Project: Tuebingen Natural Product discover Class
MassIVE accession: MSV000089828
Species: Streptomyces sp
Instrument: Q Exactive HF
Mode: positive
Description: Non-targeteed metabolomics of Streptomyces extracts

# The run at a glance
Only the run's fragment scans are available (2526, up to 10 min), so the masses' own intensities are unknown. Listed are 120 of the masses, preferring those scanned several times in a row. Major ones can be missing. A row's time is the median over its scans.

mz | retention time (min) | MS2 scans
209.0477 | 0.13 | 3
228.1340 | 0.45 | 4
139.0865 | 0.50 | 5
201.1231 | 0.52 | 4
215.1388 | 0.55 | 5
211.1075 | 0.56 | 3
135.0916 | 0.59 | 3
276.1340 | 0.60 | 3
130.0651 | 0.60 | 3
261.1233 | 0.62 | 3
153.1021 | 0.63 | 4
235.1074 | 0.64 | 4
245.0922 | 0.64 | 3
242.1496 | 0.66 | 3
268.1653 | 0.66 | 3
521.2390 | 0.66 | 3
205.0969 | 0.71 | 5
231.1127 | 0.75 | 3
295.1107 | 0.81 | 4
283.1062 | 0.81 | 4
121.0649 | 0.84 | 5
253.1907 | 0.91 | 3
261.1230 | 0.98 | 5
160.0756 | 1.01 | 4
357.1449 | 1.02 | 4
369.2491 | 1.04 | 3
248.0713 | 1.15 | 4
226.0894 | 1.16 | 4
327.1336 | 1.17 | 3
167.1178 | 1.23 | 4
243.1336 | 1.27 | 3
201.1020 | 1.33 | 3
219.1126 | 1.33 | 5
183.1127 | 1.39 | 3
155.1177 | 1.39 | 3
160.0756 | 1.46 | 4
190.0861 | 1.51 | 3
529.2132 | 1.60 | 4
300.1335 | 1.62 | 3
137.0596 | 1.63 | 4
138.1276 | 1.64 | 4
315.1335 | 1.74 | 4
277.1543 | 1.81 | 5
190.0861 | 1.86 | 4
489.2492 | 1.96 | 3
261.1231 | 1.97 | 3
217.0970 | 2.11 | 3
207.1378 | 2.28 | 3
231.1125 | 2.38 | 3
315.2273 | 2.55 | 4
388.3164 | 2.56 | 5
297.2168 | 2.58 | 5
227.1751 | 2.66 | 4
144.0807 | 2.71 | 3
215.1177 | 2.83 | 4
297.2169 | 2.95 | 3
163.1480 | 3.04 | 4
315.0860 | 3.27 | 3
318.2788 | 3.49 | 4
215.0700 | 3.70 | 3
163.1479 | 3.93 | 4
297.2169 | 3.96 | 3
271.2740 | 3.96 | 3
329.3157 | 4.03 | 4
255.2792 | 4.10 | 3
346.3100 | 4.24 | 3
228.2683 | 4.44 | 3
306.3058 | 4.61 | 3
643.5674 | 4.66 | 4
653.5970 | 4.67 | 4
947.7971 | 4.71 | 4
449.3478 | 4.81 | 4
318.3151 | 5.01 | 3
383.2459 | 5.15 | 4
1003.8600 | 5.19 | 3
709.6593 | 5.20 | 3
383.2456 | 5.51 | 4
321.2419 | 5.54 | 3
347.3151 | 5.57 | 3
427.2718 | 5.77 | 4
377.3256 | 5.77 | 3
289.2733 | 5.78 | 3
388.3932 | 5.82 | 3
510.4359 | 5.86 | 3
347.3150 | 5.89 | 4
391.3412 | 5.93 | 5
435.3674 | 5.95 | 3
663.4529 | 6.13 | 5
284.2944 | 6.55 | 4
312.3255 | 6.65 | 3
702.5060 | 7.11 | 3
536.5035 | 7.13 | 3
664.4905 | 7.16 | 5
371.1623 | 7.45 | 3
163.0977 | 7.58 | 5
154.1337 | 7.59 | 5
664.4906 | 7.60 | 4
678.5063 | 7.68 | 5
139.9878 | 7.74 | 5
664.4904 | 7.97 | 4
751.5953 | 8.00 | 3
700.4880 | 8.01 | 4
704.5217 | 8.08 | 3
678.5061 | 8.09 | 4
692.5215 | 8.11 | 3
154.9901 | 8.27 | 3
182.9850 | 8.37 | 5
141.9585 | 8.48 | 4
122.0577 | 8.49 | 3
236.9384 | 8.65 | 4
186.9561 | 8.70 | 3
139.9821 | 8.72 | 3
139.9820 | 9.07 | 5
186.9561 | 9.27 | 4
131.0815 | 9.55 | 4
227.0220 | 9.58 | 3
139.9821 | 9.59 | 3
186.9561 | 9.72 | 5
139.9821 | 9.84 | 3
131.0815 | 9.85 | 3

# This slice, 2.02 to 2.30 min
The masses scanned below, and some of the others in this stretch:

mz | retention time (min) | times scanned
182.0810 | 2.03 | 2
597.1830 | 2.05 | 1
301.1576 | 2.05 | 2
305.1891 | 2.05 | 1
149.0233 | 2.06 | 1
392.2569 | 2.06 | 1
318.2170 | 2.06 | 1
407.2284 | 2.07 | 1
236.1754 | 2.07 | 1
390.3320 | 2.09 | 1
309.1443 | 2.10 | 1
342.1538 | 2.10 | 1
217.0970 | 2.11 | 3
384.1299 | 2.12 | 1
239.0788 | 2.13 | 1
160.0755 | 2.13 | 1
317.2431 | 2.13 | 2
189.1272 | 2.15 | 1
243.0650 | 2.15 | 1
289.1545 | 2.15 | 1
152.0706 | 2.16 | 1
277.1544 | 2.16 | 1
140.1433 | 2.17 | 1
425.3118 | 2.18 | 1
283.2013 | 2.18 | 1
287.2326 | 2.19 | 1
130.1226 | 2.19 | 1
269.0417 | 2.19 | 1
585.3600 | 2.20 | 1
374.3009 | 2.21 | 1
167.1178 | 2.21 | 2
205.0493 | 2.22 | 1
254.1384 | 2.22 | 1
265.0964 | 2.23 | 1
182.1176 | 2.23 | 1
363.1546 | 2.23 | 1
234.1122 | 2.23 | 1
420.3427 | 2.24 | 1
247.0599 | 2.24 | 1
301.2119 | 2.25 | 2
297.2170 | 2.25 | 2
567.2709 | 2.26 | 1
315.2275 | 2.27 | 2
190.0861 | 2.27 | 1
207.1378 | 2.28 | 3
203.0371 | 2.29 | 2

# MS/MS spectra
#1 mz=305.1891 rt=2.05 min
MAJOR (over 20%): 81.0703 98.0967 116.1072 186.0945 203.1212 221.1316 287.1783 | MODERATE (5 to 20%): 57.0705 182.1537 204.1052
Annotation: C14H29N2O3S+; most likely C14H28N2O3S as [M+H]+. No structure assigned.
Annotated peaks: 57.0705 = C4H9+; 81.0703 = C6H9+; 98.0967 = C6H12N+; 116.1072 = C6H14NO+; 182.1537 = C11H20NO+; 186.0945 = C9H16NOS+; 203.1212 = C9H19N2OS+; 204.1052 = C9H18NO2S+; 221.1316 = C9H21N2O2S+ loss of C5H8O; 287.1783 = C14H27N2O2S+ loss of H2O

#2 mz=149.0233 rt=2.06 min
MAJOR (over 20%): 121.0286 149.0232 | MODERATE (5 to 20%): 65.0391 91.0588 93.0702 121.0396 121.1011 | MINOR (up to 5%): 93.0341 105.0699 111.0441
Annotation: Composition C8H5O3+; not identified further.
Annotated peaks: 65.0391 = C5H5+ loss of C3O3; 93.0341 = C6H5O+ loss of C2O2; 121.0286 = C7H5O2+ loss of CO; 149.0232 = C8H5O3+ precursor

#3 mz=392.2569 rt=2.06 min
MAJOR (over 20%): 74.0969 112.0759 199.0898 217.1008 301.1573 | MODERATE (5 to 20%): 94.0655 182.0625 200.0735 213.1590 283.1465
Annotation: Fragments with one fitting formula: 112.0759 C6H10NO+, 94.0655 C6H8N+, 74.0969 C4H12N+. No confident formula. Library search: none.

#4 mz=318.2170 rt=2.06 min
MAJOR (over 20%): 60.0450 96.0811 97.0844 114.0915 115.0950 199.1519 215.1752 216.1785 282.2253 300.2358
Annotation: Fragments with one fitting formula: 114.0915 C6H12NO+, 96.0811 C6H10N+. No confident formula. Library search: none.

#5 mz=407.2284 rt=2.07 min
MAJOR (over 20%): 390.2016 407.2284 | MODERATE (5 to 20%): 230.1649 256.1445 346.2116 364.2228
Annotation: Tentative composition C20H31N4O5+.
Annotated peaks: 230.1649 = C14H20N3+; 256.1445 = C15H18N3O+; 364.2228 = C19H30N3O4+ loss of HNCO; 390.2016 = C20H28N3O5+ loss of NH3; 407.2284 = C20H31N4O5+ precursor

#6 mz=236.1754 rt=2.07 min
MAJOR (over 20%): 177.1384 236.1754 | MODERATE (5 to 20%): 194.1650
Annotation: Composition C13H22N3O+; not identified further.
Annotated peaks: 177.1384 = C11H17N2+ loss of C2H5NO; 194.1650 = C11H20N3+ loss of C2H2O; 236.1754 = C13H22N3O+ precursor

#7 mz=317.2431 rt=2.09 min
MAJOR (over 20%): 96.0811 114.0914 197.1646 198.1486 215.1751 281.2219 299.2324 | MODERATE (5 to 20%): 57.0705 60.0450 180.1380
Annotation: Composition C16H33N2O4+; not identified further.
Annotated peaks: 57.0705 = C4H9+; 60.0450 = C2H6NO+; 96.0811 = C6H10N+; 114.0914 = C6H12NO+; 197.1646 = C11H21N2O+; 198.1486 = C11H20NO2+; 215.1751 = C11H23N2O2+; 281.2219 = C16H29N2O2+ loss of 2 H2O; 299.2324 = C16H31N2O3+ loss of H2O

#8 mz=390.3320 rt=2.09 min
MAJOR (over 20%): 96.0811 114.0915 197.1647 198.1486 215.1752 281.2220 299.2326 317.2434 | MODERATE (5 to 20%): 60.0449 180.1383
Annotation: Fragments with one fitting formula: 114.0915 C6H12NO+, 96.0811 C6H10N+. Tentative formulas, best first: C20H44N3O4+, score 0.18. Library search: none.

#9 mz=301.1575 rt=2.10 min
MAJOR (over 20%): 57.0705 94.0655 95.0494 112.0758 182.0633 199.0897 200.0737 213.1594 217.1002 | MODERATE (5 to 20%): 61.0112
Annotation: Tentative composition C14H25N2O3S+.
Annotated peaks: 57.0705 = C4H9+; 61.0112 = C2H5S+; 94.0655 = C6H8N+; 95.0494 = C6H7O+; 112.0758 = C6H10NO+; 182.0633 = C9H12NOS+; 199.0897 = C9H15N2OS+; 200.0737 = C9H14NO2S+; 213.1594 = C11H21N2O2+ loss of C3H4OS; 217.1002 = C9H17N2O2S+ loss of C5H8O

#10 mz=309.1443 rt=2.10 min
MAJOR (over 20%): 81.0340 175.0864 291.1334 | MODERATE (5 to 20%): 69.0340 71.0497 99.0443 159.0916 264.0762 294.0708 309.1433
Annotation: C15H21N2O5+; most likely C15H20N2O5 as [M+H]+. No structure assigned.
Annotated peaks: 69.0340 = C4H5O+; 71.0497 = C4H7O+; 81.0340 = C5H5O+; 99.0443 = C5H7O2+; 159.0916 = C10H11N2+; 175.0864 = C10H11N2O+; 291.1334 = C15H19N2O4+ loss of H2O; 309.1433 = C15H21N2O5+ precursor
Candidates for C15H20N2O5 [M+H]+, with the chance of each: Cc1cc2ncc(=O)n(CC(O)C(O)C(O)CO)c2cc1C, p=44%; none of these, p=56%

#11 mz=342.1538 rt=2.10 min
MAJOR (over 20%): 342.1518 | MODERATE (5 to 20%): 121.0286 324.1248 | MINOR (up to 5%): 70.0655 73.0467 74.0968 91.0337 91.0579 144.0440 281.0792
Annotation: Fragments with one fitting formula: 74.0968 C4H12N+, 70.0655 C4H8N+. Commonly read as 70.0655 (proline immonium), though other structures fit. No confident formula. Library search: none.

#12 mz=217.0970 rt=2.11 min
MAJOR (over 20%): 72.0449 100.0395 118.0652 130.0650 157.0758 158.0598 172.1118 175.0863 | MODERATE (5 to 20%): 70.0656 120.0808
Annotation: Composition C12H13N2O2+; not identified further.
Annotated peaks: 70.0656 = C4H8N+; 72.0449 = C3H6NO+; 100.0395 = C4H6NO2+; 118.0652 = C8H8N+ loss of C4H5NO2; 120.0808 = C8H10N+ loss of C4H3NO2; 130.0650 = C9H8N+ loss of C3H5NO2; 157.0758 = C10H9N2+ loss of C2H4O2; 158.0598 = C10H8NO+ loss of C2H5NO; 175.0863 = C10H11N2O+ loss of C2H2O

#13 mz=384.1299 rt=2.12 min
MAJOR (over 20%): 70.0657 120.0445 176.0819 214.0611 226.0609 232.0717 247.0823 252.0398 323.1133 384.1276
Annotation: Tentative composition C18H18N5O5+.
Annotated peaks: 70.0657 = C4H8N+; 120.0445 = C7H6NO+; 176.0819 = C9H10N3O+; 214.0611 = C11H8N3O2+; 226.0609 = C12H8N3O2+; 232.0717 = C11H10N3O3+; 247.0823 = C11H11N4O3+; 323.1133 = C17H15N4O3+ loss of CH3NO2; 384.1276 = C18H18N5O5+ precursor

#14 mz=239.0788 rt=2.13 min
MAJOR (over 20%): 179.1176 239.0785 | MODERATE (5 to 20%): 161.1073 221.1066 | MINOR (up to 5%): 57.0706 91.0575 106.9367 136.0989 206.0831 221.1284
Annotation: Composition C12H12N2NaO2+; not identified further. Another ion of the same compound would help confirm this.

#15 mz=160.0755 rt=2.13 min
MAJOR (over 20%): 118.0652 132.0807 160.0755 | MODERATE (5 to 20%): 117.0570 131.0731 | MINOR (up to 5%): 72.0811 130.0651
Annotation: C10H10NO+; most likely C10H9NO as [M+H]+. No structure assigned.
Annotated peaks: 118.0652 = C8H8N+ loss of C2H2O; 130.0651 = C9H8N+ loss of CH2O; 132.0807 = C9H10N+ loss of CO; 160.0755 = C10H10NO+ precursor
Candidates for C10H9NO [M+H]+, with the chance of each: Indole-3-acetaldehyde, O=CCc1c[nH]c2ccccc12, p=28%; none of these, p=72%

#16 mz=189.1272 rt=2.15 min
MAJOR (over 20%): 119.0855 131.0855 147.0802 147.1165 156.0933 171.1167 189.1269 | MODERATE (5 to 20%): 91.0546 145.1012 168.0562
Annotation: Composition C13H17O+; not identified further.
Annotated peaks: 91.0546 = C7H7+ loss of C6H10O; 119.0855 = C9H11+ loss of C4H6O; 131.0855 = C10H11+ loss of C3H6O; 145.1012 = C11H13+ loss of C2H4O; 147.0802 = C10H11O+ loss of C3H6; 147.1165 = C11H15+ loss of C2H2O; 156.0933 = C12H12+•; 171.1167 = C13H15+ loss of H2O; 189.1269 = C13H17O+ precursor

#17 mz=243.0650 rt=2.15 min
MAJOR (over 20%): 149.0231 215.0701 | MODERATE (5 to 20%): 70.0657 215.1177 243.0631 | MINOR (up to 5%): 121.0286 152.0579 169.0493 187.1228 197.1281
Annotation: C14H11O4+; most likely C14H10O4 as [M+H]+. No structure assigned.
Annotated peaks: 121.0286 = C7H5O2+; 149.0231 = C8H5O3+ loss of C6H6O; 215.0701 = C13H11O3+ loss of CO; 243.0631 = C14H11O4+ precursor
Candidates for C14H10O4 [M+H]+, with the chance of each: 6-hydroxy-3-(4-hydroxyphenyl)-3H-1-benzofuran-2-one, O=C1Oc2cc(O)ccc2C1c1ccc(O)cc1, p=22%; none of these, p=78%

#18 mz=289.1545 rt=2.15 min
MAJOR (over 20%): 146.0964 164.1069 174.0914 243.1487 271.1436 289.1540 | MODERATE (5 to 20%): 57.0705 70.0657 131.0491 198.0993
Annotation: C16H21N2O3+; most likely C16H20N2O3 as [M+H]+. No structure assigned.
Annotated peaks: 57.0705 = C4H9+; 70.0657 = C4H8N+; 131.0491 = C9H7O+; 146.0964 = C10H12N+; 164.1069 = C10H14NO+; 174.0914 = C11H12NO+; 198.0993 = C9H14N2O3+•; 243.1487 = C15H19N2O+ loss of CH2O2; 271.1436 = C16H19N2O2+ loss of H2O; 289.1540 = C16H21N2O3+ precursor
Candidates for C16H20N2O3 [M+H]+, with the chance of each: O=C1C(Cc2ccccc2)N(CCO)C(=O)C2CCCN12 (in silico), p=17%; none of these, p=83%

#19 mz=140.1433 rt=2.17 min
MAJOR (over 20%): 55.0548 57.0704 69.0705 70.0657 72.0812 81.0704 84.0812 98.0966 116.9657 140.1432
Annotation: C9H18N+; most likely C9H17N as [M+H]+. No structure assigned.
Annotated peaks: 55.0548 = C4H7+ loss of C5H11N; 57.0704 = C4H9+ loss of C5H9N; 69.0705 = C5H9+ loss of C4H9N; 70.0657 = C4H8N+ loss of C5H10; 72.0812 = C4H10N+ loss of C5H8; 81.0704 = C6H9+ loss of C3H9N; 84.0812 = C5H10N+ loss of C4H8; 98.0966 = C6H12N+ loss of C3H6; 140.1432 = C9H18N+ precursor

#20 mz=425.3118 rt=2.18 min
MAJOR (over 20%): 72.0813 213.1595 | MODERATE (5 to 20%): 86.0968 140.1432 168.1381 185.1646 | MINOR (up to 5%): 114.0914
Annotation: Composition C22H41N4O4+; not identified further. Likely class: Carboxylic acids and derivatives.
Annotated peaks: 72.0813 = C4H10N+; 86.0968 = C5H12N+; 140.1432 = C9H18N+; 168.1381 = C10H18NO+; 185.1646 = C10H21N2O+; 213.1595 = C11H21N2O2+

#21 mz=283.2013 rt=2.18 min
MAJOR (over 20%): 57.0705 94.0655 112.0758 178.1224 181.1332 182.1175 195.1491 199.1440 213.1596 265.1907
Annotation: Tentative composition C15H27N2O3+.
Annotated peaks: 57.0705 = C4H9+; 94.0655 = C6H8N+; 112.0758 = C6H10NO+; 178.1224 = C11H16NO+; 181.1332 = C10H17N2O+; 182.1175 = C10H16NO2+; 195.1491 = C11H19N2O+ loss of C4H8O2; 199.1440 = C10H19N2O2+ loss of C5H8O; 213.1596 = C11H21N2O2+ loss of C4H6O; 265.1907 = C15H25N2O2+ loss of H2O

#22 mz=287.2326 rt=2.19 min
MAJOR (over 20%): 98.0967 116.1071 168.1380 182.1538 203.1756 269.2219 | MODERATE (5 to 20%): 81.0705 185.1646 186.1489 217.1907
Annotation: C15H31N2O3+; most likely C15H30N2O3 as [M+H]+. No structure assigned.
Annotated peaks: 81.0705 = C6H9+; 98.0967 = C6H12N+; 116.1071 = C6H14NO+; 168.1380 = C10H18NO+; 182.1538 = C11H20NO+; 185.1646 = C10H21N2O+; 186.1489 = C10H20NO2+; 203.1756 = C10H23N2O2+ loss of C5H8O; 217.1907 = C11H25N2O2+ loss of C4H6O; 269.2219 = C15H29N2O2+ loss of H2O

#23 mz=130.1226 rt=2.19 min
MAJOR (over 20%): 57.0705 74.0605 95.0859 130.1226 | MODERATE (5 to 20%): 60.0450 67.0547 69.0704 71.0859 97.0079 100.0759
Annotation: Composition C7H16NO+; not identified further.
Annotated peaks: 57.0705 = C4H9+ loss of C3H7NO; 60.0450 = C2H6NO+ loss of C5H10; 67.0547 = C5H7+; 69.0704 = C5H9+ loss of C2H7NO; 71.0859 = C5H11+ loss of C2H5NO; 74.0605 = C3H8NO+ loss of C4H8; 95.0859 = C7H11+ loss of H2O + NH3; 100.0759 = C5H10NO+ loss of C2H6; 130.1226 = C7H16NO+ precursor

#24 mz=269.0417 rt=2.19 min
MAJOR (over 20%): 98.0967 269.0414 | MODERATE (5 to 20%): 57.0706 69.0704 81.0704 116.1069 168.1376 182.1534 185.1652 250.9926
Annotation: Composition C13H10NaO5+; not identified further. Another ion of the same compound would help confirm this.

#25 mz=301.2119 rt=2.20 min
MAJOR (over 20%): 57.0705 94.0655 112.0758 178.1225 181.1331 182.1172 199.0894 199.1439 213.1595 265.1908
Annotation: C15H29N2O4+; most likely C15H28N2O4 as [M+H]+. No structure assigned.
Annotated peaks: 57.0705 = C4H9+; 94.0655 = C6H8N+; 112.0758 = C6H10NO+; 181.1331 = C10H17N2O+; 182.1172 = C10H16NO2+; 199.1439 = C10H19N2O2+; 213.1595 = C11H21N2O2+ loss of C4H8O2; 265.1908 = C15H25N2O2+ loss of 2 H2O

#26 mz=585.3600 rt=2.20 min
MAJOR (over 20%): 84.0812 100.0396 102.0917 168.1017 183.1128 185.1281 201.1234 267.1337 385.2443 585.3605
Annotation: C27H49N6O8+; most likely C27H48N6O8 as [M+H]+. No structure assigned.
Annotated peaks: 84.0812 = C5H10N+; 100.0396 = C4H6NO2+; 102.0917 = C5H12NO+; 168.1017 = C9H14NO2+; 183.1128 = C9H15N2O2+; 185.1281 = C9H17N2O2+; 201.1234 = C9H17N2O3+; 267.1337 = C13H19N2O4+; 385.2443 = C18H33N4O5+; 585.3605 = C27H49N6O8+ precursor

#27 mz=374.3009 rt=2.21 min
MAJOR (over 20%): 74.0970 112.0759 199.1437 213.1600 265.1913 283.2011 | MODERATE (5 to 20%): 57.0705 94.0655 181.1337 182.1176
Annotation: Fragments with one fitting formula: 112.0759 C6H10NO+, 94.0655 C6H8N+. No confident formula. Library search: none.

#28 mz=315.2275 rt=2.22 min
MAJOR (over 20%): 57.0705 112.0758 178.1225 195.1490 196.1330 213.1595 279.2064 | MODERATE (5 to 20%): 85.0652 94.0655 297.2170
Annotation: C16H31N2O4+; most likely C16H30N2O4 as [M+H]+. No structure assigned.
Annotated peaks: 57.0705 = C4H9+; 85.0652 = C5H9O+; 94.0655 = C6H8N+; 112.0758 = C6H10NO+; 195.1490 = C11H19N2O+; 196.1330 = C11H18NO2+; 213.1595 = C11H21N2O2+; 279.2064 = C16H27N2O2+ loss of 2 H2O; 297.2170 = C16H29N2O3+ loss of H2O
Candidates for C16H30N2O4 [M+H]+, with the chance of each: CC(C)CC(=O)NCC1CCC(NC(=O)CC(C)C)C(O)O1, p=15%; none of these, p=85%

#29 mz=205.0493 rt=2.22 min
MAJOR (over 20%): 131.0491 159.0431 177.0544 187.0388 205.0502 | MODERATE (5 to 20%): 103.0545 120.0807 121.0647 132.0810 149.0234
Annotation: Composition C11H9O4+; not identified further.
Annotated peaks: 103.0545 = C8H7+; 121.0647 = C8H9O+ loss of C3O3; 131.0491 = C9H7O+ loss of C2H2O3; 149.0234 = C8H5O3+ loss of C3H4O; 177.0544 = C10H9O3+ loss of CO; 187.0388 = C11H7O3+ loss of H2O; 205.0502 = C11H9O4+ precursor

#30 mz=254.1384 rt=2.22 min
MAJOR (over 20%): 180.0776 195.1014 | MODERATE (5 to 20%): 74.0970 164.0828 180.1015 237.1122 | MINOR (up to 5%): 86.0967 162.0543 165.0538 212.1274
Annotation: Composition C13H20NO4+; not identified further.
Annotated peaks: 74.0970 = C4H12N+; 165.0538 = C9H9O3+ loss of C4H11NO; 180.0776 = C10H12O3+•; 180.1015 = C10H14NO2+ loss of C3H6O2; 195.1014 = C11H15O3+ loss of C2H5NO; 237.1122 = C13H17O4+ loss of NH3

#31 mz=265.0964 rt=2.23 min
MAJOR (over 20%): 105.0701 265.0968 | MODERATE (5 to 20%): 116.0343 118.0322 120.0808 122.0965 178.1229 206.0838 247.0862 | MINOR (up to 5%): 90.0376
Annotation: C16H13N2O2+; most likely C16H12N2O2 as [M+H]+. No structure assigned. A better scan would help confirm this.
Annotated peaks: 105.0701 = C8H9+; 206.0838 = C14H10N2+•; 247.0862 = C16H11N2O+ loss of H2O; 265.0968 = C16H13N2O2+ precursor
Candidates for C16H12N2O2 [M+H]+, with the chance of each: Perlolyrine, OCc1ccc(-c2nccc3c2[nH]c2ccccc23)o1, p=28%; [2-(9H-pyrido[3,4-b]indol-1-yl)furan-3-yl]methanol, OCc1ccoc1-c1nccc2c1[nH]c1ccccc12, p=28%; OCc1ccc(-c2nccc3[nH]c4ccccc4c23)o1, p=7%; none of these, p=37%

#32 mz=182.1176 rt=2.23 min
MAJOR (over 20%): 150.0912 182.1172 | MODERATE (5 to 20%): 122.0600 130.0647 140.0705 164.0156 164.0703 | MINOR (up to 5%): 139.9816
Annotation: C10H16NO2+; most likely C10H15NO2 as [M+H]+. No structure assigned.
Annotated peaks: 122.0600 = C7H8NO+ loss of C3H8O; 130.0647 = C9H8N+; 140.0705 = C7H10NO2+ loss of C3H6; 150.0912 = C9H12NO+ loss of CH4O; 182.1172 = C10H16NO2+ precursor

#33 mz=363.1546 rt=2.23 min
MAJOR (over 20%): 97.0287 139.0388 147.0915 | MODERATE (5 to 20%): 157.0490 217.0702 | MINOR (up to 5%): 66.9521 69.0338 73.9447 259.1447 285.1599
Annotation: Tentative formulas, best first: C18H23N2O6+, score 0.89. The first would be C18H22N2O6 as [M+H]+. If C18H23N2O6+: assigned product ions: 285.1599 C17H21N2O2+, 259.1447 C15H19N2O2+, 217.0702 C9H13O6+, 157.0490 C7H9O4+, 147.0915 C9H11N2+, 139.0388 C7H7O3+, 97.0287 C5H5O2+, 69.0338 C4H5O+. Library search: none.

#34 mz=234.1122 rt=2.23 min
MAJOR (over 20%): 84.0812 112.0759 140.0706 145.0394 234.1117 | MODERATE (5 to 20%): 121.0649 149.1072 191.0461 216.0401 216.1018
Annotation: C13H16NO3+; most likely C13H15NO3 as [M+H]+. No structure assigned.
Annotated peaks: 84.0812 = C5H10N+; 112.0759 = C6H10NO+; 121.0649 = C8H9O+; 140.0706 = C7H10NO2+ loss of C6H6O; 216.1018 = C13H14NO2+ loss of H2O; 234.1117 = C13H16NO3+ precursor
Candidates for C13H15NO3 [M+H]+, with the chance of each: 1-[2-(4-hydroxyphenyl)-2-oxoethyl]piperidin-2-one, O=C(CN1CCCCC1=O)c1ccc(O)cc1, p=50%; 1-[2-(2-hydroxyphenyl)-2-oxoethyl]piperidin-2-one, O=C(CN1CCCCC1=O)c1ccccc1O, p=16%; none of these, p=34%

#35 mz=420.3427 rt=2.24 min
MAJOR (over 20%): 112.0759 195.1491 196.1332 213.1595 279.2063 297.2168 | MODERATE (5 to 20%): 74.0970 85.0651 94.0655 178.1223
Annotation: Fragments with one fitting formula: 112.0759 C6H10NO+, 94.0655 C6H8N+, 85.0651 C5H9O+. Tentative formulas, best first: C21H46N3O5+, score 0.34. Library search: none.

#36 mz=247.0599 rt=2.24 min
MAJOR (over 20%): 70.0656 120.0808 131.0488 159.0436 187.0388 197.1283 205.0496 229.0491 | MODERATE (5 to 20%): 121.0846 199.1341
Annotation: Neutral losses: H2O to 229.0491, C2H2O to 205.0496, C2H4O2 to 187.0388. Fragments with one fitting formula: 131.0488 C9H7O+, 70.0656 C4H8N+. Commonly read as 70.0656 (proline immonium), though other structures fit. No confident formula. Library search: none.

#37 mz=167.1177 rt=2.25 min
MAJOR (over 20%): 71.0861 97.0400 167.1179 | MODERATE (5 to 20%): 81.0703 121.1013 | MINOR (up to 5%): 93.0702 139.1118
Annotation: C9H15N2O+; most likely C9H14N2O as [M+H]+. No structure assigned.
Annotated peaks: 71.0861 = C5H11+ loss of C4H4N2O; 81.0703 = C6H9+ loss of C3H6N2O; 97.0400 = C4H5N2O+ loss of C5H10; 167.1179 = C9H15N2O+ precursor

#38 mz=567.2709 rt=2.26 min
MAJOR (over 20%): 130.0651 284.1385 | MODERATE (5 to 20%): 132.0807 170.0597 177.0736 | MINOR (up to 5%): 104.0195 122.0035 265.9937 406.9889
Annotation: Composition C32H35N6O4+; not identified further.
Annotated peaks: 130.0651 = C9H8N+; 132.0807 = C9H10N+; 170.0597 = C11H8NO+

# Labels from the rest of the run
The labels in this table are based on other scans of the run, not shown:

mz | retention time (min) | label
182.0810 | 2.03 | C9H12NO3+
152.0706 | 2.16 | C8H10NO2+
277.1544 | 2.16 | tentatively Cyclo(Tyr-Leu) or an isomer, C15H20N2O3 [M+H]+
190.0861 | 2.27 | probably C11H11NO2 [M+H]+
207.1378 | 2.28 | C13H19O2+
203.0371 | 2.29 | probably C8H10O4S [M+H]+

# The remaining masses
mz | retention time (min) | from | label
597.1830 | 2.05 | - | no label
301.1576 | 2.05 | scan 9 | tentatively C14H25N2O3S+
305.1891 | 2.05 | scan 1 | probably C14H28N2O3S [M+H]+
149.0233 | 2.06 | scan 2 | C8H5O3+
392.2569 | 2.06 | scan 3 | no label
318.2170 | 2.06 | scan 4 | no label
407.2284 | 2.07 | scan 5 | tentatively C20H31N4O5+
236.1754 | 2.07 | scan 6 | C13H22N3O+
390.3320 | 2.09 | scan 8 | no label
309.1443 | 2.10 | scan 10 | probably C15H20N2O5 [M+H]+
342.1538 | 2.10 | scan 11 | no label
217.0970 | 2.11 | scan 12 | C12H13N2O2+
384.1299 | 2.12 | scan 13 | tentatively C18H18N5O5+
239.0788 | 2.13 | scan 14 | probably C12H12N2NaO2+
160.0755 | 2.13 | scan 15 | probably C10H9NO [M+H]+
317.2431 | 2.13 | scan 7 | C16H33N2O4+
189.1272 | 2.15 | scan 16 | C13H17O+
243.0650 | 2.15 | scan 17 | probably C14H10O4 [M+H]+
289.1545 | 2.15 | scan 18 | probably C16H20N2O3 [M+H]+
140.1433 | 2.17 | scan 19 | probably C9H17N [M+H]+
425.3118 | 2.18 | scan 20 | C22H41N4O4+
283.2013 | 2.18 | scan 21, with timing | probably [M+H-H2O]+ of the molecule that gives 301.2119 (C15H28N2O4)
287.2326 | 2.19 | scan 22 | probably C15H30N2O3 [M+H]+
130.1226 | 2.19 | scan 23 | C7H16NO+
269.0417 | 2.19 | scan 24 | probably C13H10NaO5+
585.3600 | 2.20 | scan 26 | probably C27H48N6O8 [M+H]+
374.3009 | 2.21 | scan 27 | no label
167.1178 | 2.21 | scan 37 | probably C9H14N2O [M+H]+
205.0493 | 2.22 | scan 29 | C11H9O4+
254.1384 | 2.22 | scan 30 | C13H20NO4+
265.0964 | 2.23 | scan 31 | probably C16H12N2O2 [M+H]+
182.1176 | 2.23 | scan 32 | probably C10H15NO2 [M+H]+
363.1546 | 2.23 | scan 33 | no label
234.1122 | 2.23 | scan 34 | probably C13H15NO3 [M+H]+
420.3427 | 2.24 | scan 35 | no label
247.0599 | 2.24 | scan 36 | no label
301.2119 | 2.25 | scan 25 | probably C15H28N2O4 [M+H]+
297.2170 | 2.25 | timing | probably [M+H-H2O]+ of the molecule that gives 315.2275 (C16H30N2O4)
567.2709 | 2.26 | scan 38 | C32H35N6O4+
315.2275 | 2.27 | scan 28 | probably C16H30N2O4 [M+H]+

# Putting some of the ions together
- At 2.25 min, 2 masses probably come from one molecule, C15H28N2O4: 301.2119 [M+H]+ and 283.2013 [M+H-H2O]+.
- At 2.27 min, 2 masses probably come from one molecule, C16H30N2O4: 315.2275 [M+H]+ and 297.2170 [M+H-H2O]+.